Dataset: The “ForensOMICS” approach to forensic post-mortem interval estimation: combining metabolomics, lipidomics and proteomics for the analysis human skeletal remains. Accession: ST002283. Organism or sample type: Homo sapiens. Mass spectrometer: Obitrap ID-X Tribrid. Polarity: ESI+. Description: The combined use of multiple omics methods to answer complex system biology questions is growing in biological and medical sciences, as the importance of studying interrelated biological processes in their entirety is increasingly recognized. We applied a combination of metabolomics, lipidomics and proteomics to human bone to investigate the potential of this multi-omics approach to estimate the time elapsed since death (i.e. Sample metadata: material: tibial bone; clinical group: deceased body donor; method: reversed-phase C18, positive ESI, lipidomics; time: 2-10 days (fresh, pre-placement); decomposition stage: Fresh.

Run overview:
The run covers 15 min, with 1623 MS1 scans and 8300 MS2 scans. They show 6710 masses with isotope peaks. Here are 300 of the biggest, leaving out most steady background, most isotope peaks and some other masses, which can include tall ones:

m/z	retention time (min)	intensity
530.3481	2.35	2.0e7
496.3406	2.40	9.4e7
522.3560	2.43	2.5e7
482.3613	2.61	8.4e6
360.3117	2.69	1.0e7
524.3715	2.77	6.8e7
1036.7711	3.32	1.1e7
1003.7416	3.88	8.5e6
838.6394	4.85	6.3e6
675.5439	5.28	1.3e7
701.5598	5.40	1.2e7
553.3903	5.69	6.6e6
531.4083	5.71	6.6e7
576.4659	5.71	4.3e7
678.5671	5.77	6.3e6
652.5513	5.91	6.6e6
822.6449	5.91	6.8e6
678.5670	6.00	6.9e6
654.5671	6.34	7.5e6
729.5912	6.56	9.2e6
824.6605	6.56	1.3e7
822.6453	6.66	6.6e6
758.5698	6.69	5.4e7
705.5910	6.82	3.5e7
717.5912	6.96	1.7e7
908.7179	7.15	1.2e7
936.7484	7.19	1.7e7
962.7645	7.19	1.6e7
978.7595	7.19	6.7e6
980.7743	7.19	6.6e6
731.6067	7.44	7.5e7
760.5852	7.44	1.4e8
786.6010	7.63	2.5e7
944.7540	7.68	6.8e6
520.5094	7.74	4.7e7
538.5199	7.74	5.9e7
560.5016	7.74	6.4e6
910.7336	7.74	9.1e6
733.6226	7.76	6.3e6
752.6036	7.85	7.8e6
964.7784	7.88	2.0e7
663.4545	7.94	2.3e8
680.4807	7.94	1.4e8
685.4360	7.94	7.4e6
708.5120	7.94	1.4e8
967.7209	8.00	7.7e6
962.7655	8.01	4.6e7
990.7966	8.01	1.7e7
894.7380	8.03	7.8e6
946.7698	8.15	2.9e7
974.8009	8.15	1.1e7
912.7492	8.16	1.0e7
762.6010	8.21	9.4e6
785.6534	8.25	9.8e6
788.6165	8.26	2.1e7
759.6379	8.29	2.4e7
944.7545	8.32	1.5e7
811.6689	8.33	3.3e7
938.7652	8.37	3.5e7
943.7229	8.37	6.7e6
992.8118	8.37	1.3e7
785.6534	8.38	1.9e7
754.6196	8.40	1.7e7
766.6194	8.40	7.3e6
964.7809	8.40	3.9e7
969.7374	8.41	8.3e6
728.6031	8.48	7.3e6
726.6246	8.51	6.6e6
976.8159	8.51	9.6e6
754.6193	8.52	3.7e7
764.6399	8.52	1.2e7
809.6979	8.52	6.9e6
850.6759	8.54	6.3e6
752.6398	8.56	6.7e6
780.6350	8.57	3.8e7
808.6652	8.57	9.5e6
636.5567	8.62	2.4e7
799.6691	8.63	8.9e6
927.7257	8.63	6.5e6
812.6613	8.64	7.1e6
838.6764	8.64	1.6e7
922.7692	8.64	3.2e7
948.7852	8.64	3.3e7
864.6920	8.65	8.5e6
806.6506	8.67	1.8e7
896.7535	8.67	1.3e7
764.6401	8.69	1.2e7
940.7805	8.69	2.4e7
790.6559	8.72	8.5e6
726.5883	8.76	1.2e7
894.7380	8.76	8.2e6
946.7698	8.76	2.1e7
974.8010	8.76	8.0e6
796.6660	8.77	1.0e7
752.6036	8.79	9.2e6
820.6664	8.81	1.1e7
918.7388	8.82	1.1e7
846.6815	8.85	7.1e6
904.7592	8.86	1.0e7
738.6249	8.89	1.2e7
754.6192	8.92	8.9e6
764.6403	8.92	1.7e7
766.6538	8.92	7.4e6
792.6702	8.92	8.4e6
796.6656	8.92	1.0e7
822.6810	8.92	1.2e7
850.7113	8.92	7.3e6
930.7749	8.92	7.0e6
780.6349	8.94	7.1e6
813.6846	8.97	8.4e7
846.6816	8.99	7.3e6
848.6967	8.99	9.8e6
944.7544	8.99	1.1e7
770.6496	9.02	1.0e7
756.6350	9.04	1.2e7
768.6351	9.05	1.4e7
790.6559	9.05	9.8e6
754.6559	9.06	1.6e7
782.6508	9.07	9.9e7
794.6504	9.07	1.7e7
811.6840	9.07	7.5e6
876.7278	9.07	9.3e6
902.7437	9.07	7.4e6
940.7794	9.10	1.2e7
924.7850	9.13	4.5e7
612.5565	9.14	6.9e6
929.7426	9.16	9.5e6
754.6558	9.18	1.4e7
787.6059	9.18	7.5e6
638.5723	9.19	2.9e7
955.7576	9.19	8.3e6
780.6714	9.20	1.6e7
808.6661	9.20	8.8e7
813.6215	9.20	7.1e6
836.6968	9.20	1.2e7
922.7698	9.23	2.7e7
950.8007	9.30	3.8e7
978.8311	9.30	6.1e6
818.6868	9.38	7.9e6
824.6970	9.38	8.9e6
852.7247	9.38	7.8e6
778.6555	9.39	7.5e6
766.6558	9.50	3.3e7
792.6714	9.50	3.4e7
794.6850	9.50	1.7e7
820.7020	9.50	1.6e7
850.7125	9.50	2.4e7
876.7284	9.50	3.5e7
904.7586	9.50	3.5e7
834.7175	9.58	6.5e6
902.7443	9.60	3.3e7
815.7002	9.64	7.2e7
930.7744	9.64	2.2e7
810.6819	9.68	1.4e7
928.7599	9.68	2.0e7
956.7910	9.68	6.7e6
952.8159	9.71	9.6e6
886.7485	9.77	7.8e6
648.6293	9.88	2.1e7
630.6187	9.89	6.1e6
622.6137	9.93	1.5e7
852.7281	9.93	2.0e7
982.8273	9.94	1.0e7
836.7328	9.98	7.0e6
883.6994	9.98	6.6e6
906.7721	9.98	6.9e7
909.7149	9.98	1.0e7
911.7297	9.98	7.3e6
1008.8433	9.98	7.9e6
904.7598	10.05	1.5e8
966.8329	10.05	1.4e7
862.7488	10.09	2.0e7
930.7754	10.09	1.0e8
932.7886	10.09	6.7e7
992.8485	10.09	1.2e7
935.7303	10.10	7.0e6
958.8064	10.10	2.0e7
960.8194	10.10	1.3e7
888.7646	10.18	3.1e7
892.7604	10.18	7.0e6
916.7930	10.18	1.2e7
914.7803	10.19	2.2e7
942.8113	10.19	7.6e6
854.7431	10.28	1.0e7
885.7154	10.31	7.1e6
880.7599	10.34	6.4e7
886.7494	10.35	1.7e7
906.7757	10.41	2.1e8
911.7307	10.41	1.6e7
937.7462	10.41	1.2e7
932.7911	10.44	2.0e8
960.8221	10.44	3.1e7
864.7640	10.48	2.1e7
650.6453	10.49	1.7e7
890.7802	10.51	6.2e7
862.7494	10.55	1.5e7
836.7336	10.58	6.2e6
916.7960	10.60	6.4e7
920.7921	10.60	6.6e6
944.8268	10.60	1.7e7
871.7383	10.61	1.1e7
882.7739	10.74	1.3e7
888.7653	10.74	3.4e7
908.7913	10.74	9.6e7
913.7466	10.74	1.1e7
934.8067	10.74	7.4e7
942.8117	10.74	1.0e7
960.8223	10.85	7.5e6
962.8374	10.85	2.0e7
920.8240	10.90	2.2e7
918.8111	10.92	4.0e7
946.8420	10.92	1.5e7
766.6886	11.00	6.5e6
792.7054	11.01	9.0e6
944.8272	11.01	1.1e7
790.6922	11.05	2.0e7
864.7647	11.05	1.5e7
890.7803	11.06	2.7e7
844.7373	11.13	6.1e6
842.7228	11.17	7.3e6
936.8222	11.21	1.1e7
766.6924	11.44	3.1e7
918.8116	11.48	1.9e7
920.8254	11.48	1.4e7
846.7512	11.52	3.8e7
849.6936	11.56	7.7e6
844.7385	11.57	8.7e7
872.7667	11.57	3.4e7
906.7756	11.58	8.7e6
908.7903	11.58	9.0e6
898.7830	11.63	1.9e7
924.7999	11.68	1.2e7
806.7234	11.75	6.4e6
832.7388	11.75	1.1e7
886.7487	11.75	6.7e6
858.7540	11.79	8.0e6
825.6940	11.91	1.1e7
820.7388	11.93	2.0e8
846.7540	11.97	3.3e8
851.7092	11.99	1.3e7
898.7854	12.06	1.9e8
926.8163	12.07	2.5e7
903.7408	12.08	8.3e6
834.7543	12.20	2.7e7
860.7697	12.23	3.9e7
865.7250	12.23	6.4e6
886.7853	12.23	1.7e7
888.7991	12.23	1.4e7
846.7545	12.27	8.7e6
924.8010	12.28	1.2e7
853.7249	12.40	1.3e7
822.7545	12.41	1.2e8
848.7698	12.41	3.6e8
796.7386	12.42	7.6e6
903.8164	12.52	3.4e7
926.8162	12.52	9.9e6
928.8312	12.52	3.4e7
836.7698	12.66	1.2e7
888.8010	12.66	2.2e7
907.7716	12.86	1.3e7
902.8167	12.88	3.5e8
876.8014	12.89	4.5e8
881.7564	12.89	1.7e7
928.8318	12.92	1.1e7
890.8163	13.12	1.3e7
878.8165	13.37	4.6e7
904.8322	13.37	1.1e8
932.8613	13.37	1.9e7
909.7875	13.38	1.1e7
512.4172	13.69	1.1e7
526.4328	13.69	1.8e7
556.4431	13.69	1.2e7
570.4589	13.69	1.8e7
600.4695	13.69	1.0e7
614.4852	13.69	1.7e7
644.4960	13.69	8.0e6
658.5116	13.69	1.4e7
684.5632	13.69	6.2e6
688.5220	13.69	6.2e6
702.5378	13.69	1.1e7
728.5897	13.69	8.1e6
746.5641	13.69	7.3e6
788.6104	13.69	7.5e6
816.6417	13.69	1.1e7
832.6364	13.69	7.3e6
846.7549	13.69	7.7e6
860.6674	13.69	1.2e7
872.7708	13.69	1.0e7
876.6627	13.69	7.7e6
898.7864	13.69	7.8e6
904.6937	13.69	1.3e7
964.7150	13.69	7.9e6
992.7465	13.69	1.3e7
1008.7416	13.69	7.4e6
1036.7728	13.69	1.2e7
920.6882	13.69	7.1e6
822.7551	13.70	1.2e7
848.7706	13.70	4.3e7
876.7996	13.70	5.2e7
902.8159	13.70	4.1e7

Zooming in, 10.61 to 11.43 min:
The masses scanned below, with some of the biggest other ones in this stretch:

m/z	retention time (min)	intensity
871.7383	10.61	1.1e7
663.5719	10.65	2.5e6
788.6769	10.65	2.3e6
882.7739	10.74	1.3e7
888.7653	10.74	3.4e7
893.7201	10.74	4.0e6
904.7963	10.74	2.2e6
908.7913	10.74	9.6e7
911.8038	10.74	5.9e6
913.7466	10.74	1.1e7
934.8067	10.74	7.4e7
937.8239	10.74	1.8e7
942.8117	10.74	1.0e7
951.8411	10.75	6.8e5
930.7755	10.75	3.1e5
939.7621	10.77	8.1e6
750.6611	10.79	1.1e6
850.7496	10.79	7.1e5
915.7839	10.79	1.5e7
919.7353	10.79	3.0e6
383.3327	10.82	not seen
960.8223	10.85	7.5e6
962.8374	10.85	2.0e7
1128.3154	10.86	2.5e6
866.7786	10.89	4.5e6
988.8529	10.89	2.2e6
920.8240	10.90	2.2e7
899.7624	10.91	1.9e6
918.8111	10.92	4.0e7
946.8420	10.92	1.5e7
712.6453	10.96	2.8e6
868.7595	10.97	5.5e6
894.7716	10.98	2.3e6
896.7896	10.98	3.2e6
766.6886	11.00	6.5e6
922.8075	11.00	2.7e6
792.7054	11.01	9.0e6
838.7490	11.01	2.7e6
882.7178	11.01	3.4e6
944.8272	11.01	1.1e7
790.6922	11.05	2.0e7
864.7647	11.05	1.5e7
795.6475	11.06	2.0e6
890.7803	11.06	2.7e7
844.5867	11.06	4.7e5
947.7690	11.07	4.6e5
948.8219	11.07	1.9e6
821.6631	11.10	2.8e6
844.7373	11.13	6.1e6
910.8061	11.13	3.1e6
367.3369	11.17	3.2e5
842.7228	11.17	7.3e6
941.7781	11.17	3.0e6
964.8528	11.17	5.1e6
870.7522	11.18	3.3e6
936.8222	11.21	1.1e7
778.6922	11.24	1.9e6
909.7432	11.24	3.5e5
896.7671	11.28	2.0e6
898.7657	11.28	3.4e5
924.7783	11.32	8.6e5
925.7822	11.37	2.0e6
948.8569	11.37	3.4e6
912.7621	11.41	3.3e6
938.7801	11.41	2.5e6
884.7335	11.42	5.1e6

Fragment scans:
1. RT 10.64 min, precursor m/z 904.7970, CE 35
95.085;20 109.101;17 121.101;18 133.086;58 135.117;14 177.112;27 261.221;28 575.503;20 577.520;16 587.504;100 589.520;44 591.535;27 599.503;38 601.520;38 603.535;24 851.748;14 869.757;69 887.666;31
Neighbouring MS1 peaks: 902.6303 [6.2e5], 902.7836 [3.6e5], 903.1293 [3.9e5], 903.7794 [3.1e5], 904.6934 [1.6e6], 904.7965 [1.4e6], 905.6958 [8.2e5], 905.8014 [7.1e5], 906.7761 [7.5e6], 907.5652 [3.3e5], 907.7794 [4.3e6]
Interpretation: Tentative composition C56H106NO7+. The spectrum may be mixed.
Assigned peaks: m/z 869.757 C56H101O6+; m/z 851.748 C56H99O5+; m/z 603.535 C39H71O4+; m/z 601.520 C39H69O4+; m/z 591.535 C38H71O4+; m/z 589.520 C38H69O4+; m/z 587.504 C38H67O4+; m/z 577.520 C37H69O4+; m/z 575.503 C37H67O4+; m/z 261.221 C18H29O+; m/z 135.117 C10H15+; m/z 109.101 C8H13+; m/z 95.085 C7H11+

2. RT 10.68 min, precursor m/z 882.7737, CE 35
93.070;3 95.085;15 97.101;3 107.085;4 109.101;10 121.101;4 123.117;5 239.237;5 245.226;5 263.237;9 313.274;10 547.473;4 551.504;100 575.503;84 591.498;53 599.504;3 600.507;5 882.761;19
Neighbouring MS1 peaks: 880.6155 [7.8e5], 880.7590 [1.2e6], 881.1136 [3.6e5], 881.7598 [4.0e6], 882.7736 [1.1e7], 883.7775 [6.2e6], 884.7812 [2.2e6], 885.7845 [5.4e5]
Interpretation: Tentative: TG 50:1;O2 (C53H100O8, [M+NH4]+). Sum composition; the individual chains are not resolved.
Assigned peaks: m/z 551.504 C35H67O4+; m/z 313.274 C19H37O3+; m/z 263.237 C18H31O+; m/z 245.226 C18H29+; m/z 123.117 C9H15+; m/z 109.101 C8H13+

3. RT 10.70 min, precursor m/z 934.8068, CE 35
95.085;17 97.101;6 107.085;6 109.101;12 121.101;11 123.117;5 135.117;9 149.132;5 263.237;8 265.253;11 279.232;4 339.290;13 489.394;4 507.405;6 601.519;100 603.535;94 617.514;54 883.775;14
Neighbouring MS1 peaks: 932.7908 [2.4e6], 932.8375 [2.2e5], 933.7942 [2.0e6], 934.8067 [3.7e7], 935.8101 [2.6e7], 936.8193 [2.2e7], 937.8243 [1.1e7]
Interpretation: C57H108NO8+; most likely C57H104O8 as [M+NH4]+. No structure assigned.
Assigned peaks: m/z 617.514 C39H69O5+; m/z 603.535 C39H71O4+; m/z 601.519 C39H69O4+; m/z 507.405 C31H55O5+; m/z 489.394 C31H53O4+; m/z 339.290 C21H39O3+; m/z 279.232 C18H31O2+; m/z 265.253 C18H33O+; m/z 263.237 C18H31O+; m/z 149.132 C11H17+; m/z 135.117 C10H15+; m/z 123.117 C9H15+; m/z 109.101 C8H13+; m/z 107.085 C8H11+; m/z 97.101 C7H13+; m/z 95.085 C7H11+

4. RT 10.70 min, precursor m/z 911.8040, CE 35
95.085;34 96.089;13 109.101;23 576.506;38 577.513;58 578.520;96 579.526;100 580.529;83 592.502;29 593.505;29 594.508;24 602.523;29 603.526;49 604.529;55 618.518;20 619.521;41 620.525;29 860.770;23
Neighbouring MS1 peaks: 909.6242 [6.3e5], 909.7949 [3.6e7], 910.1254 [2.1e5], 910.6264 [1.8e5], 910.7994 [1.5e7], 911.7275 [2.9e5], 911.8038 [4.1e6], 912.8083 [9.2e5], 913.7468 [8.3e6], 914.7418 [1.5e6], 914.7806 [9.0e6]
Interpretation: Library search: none. No formula scored well. Small ions: 109.101 C8H13+, 95.085 C7H11+.

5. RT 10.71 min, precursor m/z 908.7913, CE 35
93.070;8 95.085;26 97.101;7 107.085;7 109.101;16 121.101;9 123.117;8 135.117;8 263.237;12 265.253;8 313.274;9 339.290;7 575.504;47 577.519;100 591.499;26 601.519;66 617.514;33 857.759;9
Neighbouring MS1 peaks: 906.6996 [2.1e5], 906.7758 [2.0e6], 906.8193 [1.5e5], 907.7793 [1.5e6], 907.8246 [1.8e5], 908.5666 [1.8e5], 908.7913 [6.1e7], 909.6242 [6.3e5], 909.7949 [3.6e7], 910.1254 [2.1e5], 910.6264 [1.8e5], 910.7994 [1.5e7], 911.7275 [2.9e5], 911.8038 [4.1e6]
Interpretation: Tentative composition C55H106NO8+.
Assigned peaks: m/z 591.499 C37H67O5+; m/z 577.519 C37H69O4+; m/z 575.504 C37H67O4+; m/z 339.290 C21H39O3+; m/z 313.274 C19H37O3+; m/z 265.253 C18H33O+; m/z 263.237 C18H31O+; m/z 135.117 C10H15+; m/z 123.117 C9H15+; m/z 109.101 C8H13+; m/z 107.085 C8H11+; m/z 97.101 C7H13+; m/z 95.085 C7H11+; m/z 93.070 C7H9+

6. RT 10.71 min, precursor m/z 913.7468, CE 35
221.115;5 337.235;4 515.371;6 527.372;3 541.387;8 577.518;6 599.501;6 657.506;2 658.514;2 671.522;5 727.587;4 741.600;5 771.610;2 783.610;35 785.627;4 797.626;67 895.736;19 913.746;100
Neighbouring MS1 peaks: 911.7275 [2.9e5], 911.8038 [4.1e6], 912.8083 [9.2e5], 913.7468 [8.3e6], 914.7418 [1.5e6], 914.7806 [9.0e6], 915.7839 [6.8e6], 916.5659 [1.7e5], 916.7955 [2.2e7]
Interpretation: Tentative composition C55H102NaO8+.
Assigned peaks: m/z 913.746 C55H102NaO8+ (precursor); m/z 895.736 C55H100NaO7+; m/z 797.626 C48H86NaO7+; m/z 785.627 C47H86NaO7+; m/z 783.610 C47H84NaO7+; m/z 741.600 C45H82NaO6+; m/z 727.587 C44H80NaO6+; m/z 671.522 C40H72NaO6+; m/z 541.387 C32H54NaO5+; m/z 515.371 C30H52NaO5+; m/z 221.115 C11H18NaO3+

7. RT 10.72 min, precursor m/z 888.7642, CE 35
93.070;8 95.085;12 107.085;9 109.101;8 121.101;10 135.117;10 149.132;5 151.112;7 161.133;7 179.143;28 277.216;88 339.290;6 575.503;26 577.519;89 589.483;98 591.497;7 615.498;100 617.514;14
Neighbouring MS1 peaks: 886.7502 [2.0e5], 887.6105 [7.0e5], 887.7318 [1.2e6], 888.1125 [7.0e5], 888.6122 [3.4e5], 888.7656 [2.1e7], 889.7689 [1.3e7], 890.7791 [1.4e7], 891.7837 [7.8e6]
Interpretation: C55H102NO7+; most likely C55H98O7 as [M+NH4]+. No structure assigned.
Assigned peaks: m/z 617.514 C39H69O5+; m/z 615.498 C39H67O5+; m/z 591.497 C37H67O5+; m/z 589.483 C37H65O5+; m/z 577.519 C37H69O4+; m/z 575.503 C37H67O4+; m/z 339.290 C21H39O3+; m/z 277.216 C18H29O2+; m/z 179.143 C12H19O+; m/z 161.133 C12H17+; m/z 151.112 C10H15O+; m/z 149.132 C11H17+; m/z 135.117 C10H15+; m/z 109.101 C8H13+; m/z 107.085 C8H11+; m/z 95.085 C7H11+; m/z 93.070 C7H9+

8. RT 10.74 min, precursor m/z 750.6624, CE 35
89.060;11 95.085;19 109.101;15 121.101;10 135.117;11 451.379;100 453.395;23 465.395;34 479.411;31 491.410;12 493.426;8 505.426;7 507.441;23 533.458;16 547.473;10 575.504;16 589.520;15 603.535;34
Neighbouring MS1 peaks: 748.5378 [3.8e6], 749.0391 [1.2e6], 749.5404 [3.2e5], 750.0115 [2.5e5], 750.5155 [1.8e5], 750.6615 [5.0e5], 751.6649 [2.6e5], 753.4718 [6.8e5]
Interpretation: triacylglycerol; TG 43:2; C46H84O6; [M+NH4]+. Sum composition; the individual chains are not resolved.
Assigned peaks: m/z 603.535 C39H71O4+; m/z 589.520 C38H69O4+; m/z 575.504 C37H67O4+; m/z 547.473 C35H63O4+; m/z 533.458 C34H61O4+; m/z 507.441 C32H59O4+; m/z 505.426 C32H57O4+; m/z 493.426 C31H57O4+; m/z 491.410 C31H55O4+; m/z 479.411 C30H55O4+; m/z 465.395 C29H53O4+; m/z 453.395 C28H53O4+; m/z 451.379 C28H51O4+; m/z 135.117 C10H15+; m/z 109.101 C8H13+; m/z 95.085 C7H11+

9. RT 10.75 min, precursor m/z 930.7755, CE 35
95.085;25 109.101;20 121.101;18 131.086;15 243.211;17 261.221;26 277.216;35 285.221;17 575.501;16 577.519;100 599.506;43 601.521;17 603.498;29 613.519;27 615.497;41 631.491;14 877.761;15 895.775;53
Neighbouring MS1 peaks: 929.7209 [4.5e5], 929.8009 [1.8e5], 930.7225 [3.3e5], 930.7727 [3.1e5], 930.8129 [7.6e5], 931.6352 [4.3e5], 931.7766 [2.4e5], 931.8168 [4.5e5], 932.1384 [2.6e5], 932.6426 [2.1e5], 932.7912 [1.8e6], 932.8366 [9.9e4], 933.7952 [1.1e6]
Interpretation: Tentative composition C55H105NNaO8+. This ion alone may not settle the call. The spectrum may be mixed.
Assigned peaks: m/z 631.491 C37H68NaO6+; m/z 615.497 C37H68NaO5+; m/z 613.519 C38H70NaO4+; m/z 601.521 C39H69O4+; m/z 285.221 C20H29O+; m/z 277.216 C18H29O2+; m/z 261.221 C18H29O+; m/z 243.211 C18H27+; m/z 131.086 C10H11+; m/z 109.101 C8H13+; m/z 95.085 C7H11+

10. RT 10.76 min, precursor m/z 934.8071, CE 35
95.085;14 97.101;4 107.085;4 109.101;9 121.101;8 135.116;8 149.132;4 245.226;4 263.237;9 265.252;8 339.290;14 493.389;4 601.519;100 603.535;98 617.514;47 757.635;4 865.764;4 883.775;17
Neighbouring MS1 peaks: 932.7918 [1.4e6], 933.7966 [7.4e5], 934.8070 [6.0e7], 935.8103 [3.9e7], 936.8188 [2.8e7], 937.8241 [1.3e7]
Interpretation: C57H108NO8+; most likely C57H104O8 as [M+NH4]+. No structure assigned.
Assigned peaks: m/z 617.514 C39H69O5+; m/z 603.535 C39H71O4+; m/z 601.519 C39H69O4+; m/z 493.389 C30H53O5+; m/z 339.290 C21H39O3+; m/z 265.252 C18H33O+; m/z 263.237 C18H31O+; m/z 149.132 C11H17+; m/z 135.116 C10H15+; m/z 109.101 C8H13+; m/z 107.085 C8H11+; m/z 97.101 C7H13+; m/z 95.085 C7H11+

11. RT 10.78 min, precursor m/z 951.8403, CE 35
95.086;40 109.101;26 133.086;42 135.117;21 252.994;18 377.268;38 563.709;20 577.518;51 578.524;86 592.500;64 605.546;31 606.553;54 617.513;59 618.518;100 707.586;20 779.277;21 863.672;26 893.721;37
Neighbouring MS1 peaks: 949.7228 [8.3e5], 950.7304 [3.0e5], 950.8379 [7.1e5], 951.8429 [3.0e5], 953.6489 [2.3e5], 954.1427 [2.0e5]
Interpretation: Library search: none. No formula scored well. Small ions: 135.117 C10H15+, 109.101 C8H13+, 95.086 C7H11+.

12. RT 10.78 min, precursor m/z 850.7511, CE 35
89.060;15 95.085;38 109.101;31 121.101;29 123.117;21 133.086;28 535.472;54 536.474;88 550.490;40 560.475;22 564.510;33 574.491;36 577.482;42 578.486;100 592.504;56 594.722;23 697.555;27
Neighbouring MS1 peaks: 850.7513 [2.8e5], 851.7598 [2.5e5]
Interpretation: Tentative composition C52H100NO7+.
Assigned peaks: m/z 592.504 C37H68O5+•; m/z 577.482 C36H65O5+; m/z 535.472 C34H63O4+; m/z 123.117 C9H15+; m/z 109.101 C8H13+; m/z 95.085 C7H11+

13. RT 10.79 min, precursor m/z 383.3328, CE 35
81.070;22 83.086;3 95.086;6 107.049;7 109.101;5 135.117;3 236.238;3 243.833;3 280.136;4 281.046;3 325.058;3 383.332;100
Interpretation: C27H43O+; most likely C27H42O as [M+H]+. No structure assigned.
Assigned peaks: m/z 383.332 C27H43O+ (precursor); m/z 135.117 C10H15+; m/z 109.101 C8H13+; m/z 107.049 C7H7O+; m/z 95.086 C7H11+; m/z 83.086 C6H11+; m/z 81.070 C6H9+
Structure candidates for C27H42O [M+H]+, most likely first: 3,5-cholestadien-7-one, CC(C)CCCC(C)C1CCC2C3C(=O)C=C4C=CCCC4(C)C3CCC12C, p=10%; CC(C)CCCC(C)C1CCC2C3=CC=C4CC(=O)CCC4(C)C3CCC21C, p=10%; CC(C)CCCC(C)C1CCC2C3=CC(=O)C45CC4CCC5(C)C3CCC21C, p=10%; CC(C)CCCC(C)C1CCC2C3C(C=O)=C4C=CCCC4(C)C3CCC12C, p=6%; CC(C)CCCC(C)C1CCC2C3=CC(=O)C4CC=CCC4(C)C3CCC21C, p=6%; other, p=58%

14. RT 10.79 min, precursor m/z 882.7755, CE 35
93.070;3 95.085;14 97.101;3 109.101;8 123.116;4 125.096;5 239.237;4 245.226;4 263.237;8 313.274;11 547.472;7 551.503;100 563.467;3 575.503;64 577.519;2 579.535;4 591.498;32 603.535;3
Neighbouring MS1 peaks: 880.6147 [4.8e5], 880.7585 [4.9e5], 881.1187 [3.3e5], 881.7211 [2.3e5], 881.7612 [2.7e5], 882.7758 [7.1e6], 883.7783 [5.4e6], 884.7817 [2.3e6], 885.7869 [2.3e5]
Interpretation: Tentative: TG 50:1;O2 (C53H100O8, [M+NH4]+). Only the total of carbons and double bonds is known.
Assigned peaks: m/z 577.519 C37H69O4+; m/z 551.503 C35H67O4+; m/z 313.274 C19H37O3+; m/z 263.237 C18H31O+; m/z 245.226 C18H29+; m/z 125.096 C8H13O+; m/z 123.116 C9H15+; m/z 109.101 C8H13+

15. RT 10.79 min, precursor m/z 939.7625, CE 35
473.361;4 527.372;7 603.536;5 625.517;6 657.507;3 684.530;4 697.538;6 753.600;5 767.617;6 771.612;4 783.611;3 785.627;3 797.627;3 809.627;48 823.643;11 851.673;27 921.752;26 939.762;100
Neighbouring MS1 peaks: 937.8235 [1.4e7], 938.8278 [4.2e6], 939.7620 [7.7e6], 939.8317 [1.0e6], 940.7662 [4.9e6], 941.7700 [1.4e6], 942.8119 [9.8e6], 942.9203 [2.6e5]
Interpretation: C57H104NaO8+; most likely C57H104O8 as [M+Na]+. No structure assigned. This scan alone may not settle the call.
Assigned peaks: m/z 939.762 C57H104NaO8+ (precursor); m/z 921.752 C57H102NaO7+; m/z 851.673 C52H92NaO7+; m/z 823.643 C50H88NaO7+; m/z 809.627 C49H86NaO7+; m/z 797.627 C48H86NaO7+; m/z 783.611 C47H84NaO7+; m/z 767.617 C47H84NaO6+; m/z 753.600 C46H82NaO6+; m/z 697.538 C42H74NaO6+; m/z 603.536 C39H71O4+; m/z 527.372 C31H52NaO5+

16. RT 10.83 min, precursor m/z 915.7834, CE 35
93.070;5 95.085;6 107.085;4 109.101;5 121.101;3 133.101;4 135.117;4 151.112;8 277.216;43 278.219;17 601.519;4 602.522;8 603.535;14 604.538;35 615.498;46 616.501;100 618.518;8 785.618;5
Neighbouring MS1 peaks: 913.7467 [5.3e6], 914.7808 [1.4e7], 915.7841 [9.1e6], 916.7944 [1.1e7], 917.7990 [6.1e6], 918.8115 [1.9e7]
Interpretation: Ion formula C57H104NO7+; adduct and structure open. What was isolated is the M+1 isotope of that ion.

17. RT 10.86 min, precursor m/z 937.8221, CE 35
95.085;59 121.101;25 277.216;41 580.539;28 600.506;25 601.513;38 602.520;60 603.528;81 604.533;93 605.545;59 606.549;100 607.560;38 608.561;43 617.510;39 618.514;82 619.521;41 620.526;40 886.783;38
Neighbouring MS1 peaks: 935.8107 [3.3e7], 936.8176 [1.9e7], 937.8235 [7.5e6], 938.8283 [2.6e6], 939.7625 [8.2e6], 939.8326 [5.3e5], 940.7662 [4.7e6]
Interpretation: Tentative composition C57H110NO8+. What was isolated is the M+1 isotope of that ion.

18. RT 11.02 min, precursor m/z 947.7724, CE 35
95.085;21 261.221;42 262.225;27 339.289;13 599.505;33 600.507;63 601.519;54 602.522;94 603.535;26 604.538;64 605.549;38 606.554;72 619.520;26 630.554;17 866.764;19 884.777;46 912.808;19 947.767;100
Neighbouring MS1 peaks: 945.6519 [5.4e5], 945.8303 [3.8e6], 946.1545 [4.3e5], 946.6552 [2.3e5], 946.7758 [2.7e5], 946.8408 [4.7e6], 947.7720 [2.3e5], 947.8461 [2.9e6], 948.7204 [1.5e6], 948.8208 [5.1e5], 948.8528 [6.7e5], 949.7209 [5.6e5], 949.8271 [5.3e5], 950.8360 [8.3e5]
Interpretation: Tentative composition C59H104NaO7+. The spectrum may be mixed.
Assigned peaks: m/z 947.767 C59H104NaO7+ (precursor); m/z 599.505 C39H67O4+; m/z 339.289 C21H39O3+; m/z 261.221 C18H29O+; m/z 95.085 C7H11+

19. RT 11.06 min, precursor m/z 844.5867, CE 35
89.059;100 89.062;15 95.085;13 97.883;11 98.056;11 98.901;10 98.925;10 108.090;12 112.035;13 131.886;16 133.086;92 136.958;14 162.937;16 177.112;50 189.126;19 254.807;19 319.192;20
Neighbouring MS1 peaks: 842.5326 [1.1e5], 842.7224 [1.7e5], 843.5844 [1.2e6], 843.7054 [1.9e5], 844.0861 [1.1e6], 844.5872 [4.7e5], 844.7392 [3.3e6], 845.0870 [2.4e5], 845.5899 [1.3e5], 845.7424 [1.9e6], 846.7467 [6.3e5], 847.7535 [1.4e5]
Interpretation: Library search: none. No formula scored well. Small ions: 95.085 C7H11+, 89.059 C4H9O2+. The spectrum may be mixed.

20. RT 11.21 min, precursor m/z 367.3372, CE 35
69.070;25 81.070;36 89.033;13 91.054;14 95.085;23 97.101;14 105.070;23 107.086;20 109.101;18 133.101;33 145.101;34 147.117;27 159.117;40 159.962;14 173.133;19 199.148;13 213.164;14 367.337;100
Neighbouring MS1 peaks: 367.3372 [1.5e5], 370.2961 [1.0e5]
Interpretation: C27H43+; most likely C27H46O2 as [M+H-2H2O]+. No structure assigned.
Assigned peaks: m/z 367.337 C27H43+ (precursor); m/z 213.164 C16H21+; m/z 199.148 C15H19+; m/z 173.133 C13H17+; m/z 159.117 C12H15+; m/z 147.117 C11H15+; m/z 145.101 C11H13+; m/z 109.101 C8H13+; m/z 107.086 C8H11+; m/z 105.070 C8H9+; m/z 97.101 C7H13+; m/z 95.085 C7H11+; m/z 91.054 C7H7+; m/z 81.070 C6H9+; m/z 69.070 C5H9+
Structure candidates for C27H46O2 [M+H-2H2O]+, most likely first: 7alpha-Hydroxycholesterol, CC(C)CCCC(C)C1CCC2C3C(O)C=C4CC(O)CCC4(C)C3CCC12C, p=19%; 25-Hydroxycholesterol, CC(CCCC(C)(C)O)C1CCC2C3CC=C4CC(O)CCC4(C)C3CCC12C, p=13%; cholest-5-ene-3beta,24-diol, CC(C)C(O)CCC(C)C1CCC2C3CC=C4CC(O)CCC4(C)C3CCC12C, p=10%; 20S-Hydroxycholesterol, CC(C)CCCC(C)(O)C1CCC2C3CC=C4CC(O)CCC4(C)C3CCC21C, p=7%; CC(C)CCCC(C)C1CC(O)C2C3CC=C4CC(O)CCC4(C)C3CCC12C, p=7%; other, p=44%

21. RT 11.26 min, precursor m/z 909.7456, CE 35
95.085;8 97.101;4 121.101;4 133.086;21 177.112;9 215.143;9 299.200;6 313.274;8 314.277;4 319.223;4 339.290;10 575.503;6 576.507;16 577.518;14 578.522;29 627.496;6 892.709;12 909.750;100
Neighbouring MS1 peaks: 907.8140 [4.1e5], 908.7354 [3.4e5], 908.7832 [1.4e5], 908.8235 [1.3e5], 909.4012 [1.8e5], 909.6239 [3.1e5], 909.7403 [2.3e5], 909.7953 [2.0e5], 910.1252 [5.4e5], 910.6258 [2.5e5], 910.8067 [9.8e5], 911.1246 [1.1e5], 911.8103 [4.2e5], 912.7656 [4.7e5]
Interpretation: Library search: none. No formula scored well. Small ions: 97.101 C7H13+, 95.085 C7H11+. The spectrum may be mixed.

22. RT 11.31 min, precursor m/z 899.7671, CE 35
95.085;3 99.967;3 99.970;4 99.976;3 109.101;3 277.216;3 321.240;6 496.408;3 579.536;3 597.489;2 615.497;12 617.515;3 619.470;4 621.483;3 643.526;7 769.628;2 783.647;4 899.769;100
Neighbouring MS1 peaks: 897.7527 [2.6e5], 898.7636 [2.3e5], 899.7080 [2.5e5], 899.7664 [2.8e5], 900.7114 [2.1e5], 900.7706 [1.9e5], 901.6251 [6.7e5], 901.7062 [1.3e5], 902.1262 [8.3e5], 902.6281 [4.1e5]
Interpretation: Tentative composition C57H103O7+. This ion alone may not settle the call.
Assigned peaks: m/z 899.769 C57H103O7+ (precursor); m/z 783.647 C50H87O6+; m/z 643.526 C41H71O5+; m/z 617.515 C39H69O5+; m/z 615.497 C39H67O5+; m/z 597.489 C39H65O4+; m/z 579.536 C37H71O4+; m/z 277.216 C18H29O2+; m/z 109.101 C8H13+; m/z 95.085 C7H11+

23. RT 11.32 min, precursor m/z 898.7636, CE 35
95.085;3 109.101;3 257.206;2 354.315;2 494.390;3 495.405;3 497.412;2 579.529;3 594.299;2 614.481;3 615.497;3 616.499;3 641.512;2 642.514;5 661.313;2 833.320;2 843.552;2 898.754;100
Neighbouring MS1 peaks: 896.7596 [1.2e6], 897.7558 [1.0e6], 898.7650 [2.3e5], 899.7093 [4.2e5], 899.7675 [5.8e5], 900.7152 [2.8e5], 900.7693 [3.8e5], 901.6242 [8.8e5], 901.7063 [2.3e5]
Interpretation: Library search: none. No formula scored well. Small ions: 109.101 C8H13+, 95.085 C7H11+.

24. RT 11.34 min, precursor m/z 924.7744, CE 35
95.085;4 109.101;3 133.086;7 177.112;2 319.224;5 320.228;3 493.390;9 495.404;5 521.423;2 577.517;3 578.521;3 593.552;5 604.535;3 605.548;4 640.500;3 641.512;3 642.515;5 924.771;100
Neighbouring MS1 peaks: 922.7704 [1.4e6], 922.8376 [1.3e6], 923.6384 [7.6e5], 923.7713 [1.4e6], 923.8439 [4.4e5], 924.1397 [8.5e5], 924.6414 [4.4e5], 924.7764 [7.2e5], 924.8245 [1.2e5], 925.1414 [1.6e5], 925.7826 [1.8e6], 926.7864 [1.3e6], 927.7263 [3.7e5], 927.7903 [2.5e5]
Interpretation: Tentative composition C57H104NaO7+. The spectrum may be mixed.

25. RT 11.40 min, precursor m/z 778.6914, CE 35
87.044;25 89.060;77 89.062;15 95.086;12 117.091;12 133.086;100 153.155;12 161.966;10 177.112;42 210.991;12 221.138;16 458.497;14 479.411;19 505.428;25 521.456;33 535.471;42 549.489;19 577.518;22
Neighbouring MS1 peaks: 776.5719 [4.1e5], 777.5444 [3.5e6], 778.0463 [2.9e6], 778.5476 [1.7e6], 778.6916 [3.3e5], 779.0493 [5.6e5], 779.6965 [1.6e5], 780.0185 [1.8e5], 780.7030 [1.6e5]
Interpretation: Tentative composition C48H92NO6+. The spectrum may be mixed.
Assigned peaks: m/z 577.518 C37H69O4+; m/z 549.489 C35H65O4+; m/z 535.471 C34H63O4+; m/z 521.456 C33H61O4+; m/z 479.411 C30H55O4+; m/z 117.091 C6H13O2+; m/z 95.086 C7H11+; m/z 87.044 C4H7O2+

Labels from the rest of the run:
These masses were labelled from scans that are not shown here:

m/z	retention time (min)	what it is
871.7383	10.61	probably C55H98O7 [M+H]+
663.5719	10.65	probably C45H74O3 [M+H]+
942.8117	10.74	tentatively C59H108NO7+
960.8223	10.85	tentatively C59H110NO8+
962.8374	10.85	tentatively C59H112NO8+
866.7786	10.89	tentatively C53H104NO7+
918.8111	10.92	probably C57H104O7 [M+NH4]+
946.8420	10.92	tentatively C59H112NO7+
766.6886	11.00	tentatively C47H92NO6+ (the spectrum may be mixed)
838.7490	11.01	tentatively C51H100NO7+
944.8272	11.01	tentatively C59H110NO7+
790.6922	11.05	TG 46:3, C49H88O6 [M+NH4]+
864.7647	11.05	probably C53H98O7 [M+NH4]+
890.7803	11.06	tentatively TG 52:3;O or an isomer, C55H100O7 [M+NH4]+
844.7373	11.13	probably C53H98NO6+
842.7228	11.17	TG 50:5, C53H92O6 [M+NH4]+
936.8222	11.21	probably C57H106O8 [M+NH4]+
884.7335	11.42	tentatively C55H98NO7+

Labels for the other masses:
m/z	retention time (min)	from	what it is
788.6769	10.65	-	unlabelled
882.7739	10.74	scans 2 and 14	tentatively TG 50:1;O2 or an isomer, C53H100O8 [M+NH4]+
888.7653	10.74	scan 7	probably C55H98O7 [M+NH4]+
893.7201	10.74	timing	probably [M+Na]+ of the molecule that gives 888.7653 (C55H98O7)
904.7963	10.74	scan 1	tentatively C56H106NO7+ (the spectrum may be mixed)
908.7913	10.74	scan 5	tentatively C55H106NO8+
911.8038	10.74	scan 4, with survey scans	probably an isotope peak of 908.7913
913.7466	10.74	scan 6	tentatively C55H102NaO8+
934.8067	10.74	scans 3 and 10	probably C57H104O8 [M+NH4]+
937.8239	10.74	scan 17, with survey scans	probably an isotope peak of 936.8185
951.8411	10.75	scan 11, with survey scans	probably an isotope peak of 950.8364
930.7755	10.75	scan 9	tentatively C55H105NNaO8+ (the spectrum may be mixed)
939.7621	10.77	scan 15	probably C57H104O8 [M+Na]+
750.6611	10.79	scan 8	TG 43:2, C46H84O6 [M+NH4]+
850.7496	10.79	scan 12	tentatively C52H100NO7+
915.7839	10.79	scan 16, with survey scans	probably an isotope peak of 914.7806
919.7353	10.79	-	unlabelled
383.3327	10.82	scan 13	probably C27H42O [M+H]+ (not in the survey scan, so doubtful)
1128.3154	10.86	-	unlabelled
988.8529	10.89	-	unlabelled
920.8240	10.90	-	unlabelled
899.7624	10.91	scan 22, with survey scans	probably an isotope peak of 897.7523, and not the ion that its scan alone suggests
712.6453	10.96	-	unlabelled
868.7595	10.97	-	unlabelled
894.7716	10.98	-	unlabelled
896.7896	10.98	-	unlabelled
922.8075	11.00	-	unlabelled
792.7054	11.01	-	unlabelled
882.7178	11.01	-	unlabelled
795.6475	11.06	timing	probably [M+Na]+ of the molecule that gives 790.6922 (TG 46:3)
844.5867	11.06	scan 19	unlabelled
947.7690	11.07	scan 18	tentatively C59H104NaO7+ (the spectrum may be mixed)
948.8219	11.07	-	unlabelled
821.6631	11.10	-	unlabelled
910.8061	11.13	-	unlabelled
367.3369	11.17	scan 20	probably C27H46O2 [M+H-2H2O]+
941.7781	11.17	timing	probably [M+Na]+ of the molecule that gives 936.8222 (C57H106O8)
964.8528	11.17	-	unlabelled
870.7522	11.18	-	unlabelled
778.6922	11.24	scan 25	tentatively C48H92NO6+ (the spectrum may be mixed)
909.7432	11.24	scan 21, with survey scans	probably an isotope peak of 908.7345
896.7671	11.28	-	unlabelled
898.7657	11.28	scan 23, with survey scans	probably an isotope peak of 896.7671
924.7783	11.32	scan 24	perhaps an isotope peak of C57H104NaO7+
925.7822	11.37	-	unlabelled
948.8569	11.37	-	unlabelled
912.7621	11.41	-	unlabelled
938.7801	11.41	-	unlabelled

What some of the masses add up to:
- At 10.74 min, 2 masses probably come from one molecule, C55H98O7: 888.7653 [M+NH4]+ and 893.7201 [M+Na]+.
- At 11.05 min, 2 masses probably come from one molecule, TG 46:3 (C49H88O6): 790.6922 [M+NH4]+ and 795.6475 [M+Na]+.
- At 11.21 min, 2 masses probably come from one molecule, C57H106O8: 936.8222 [M+NH4]+ and 941.7781 [M+Na]+.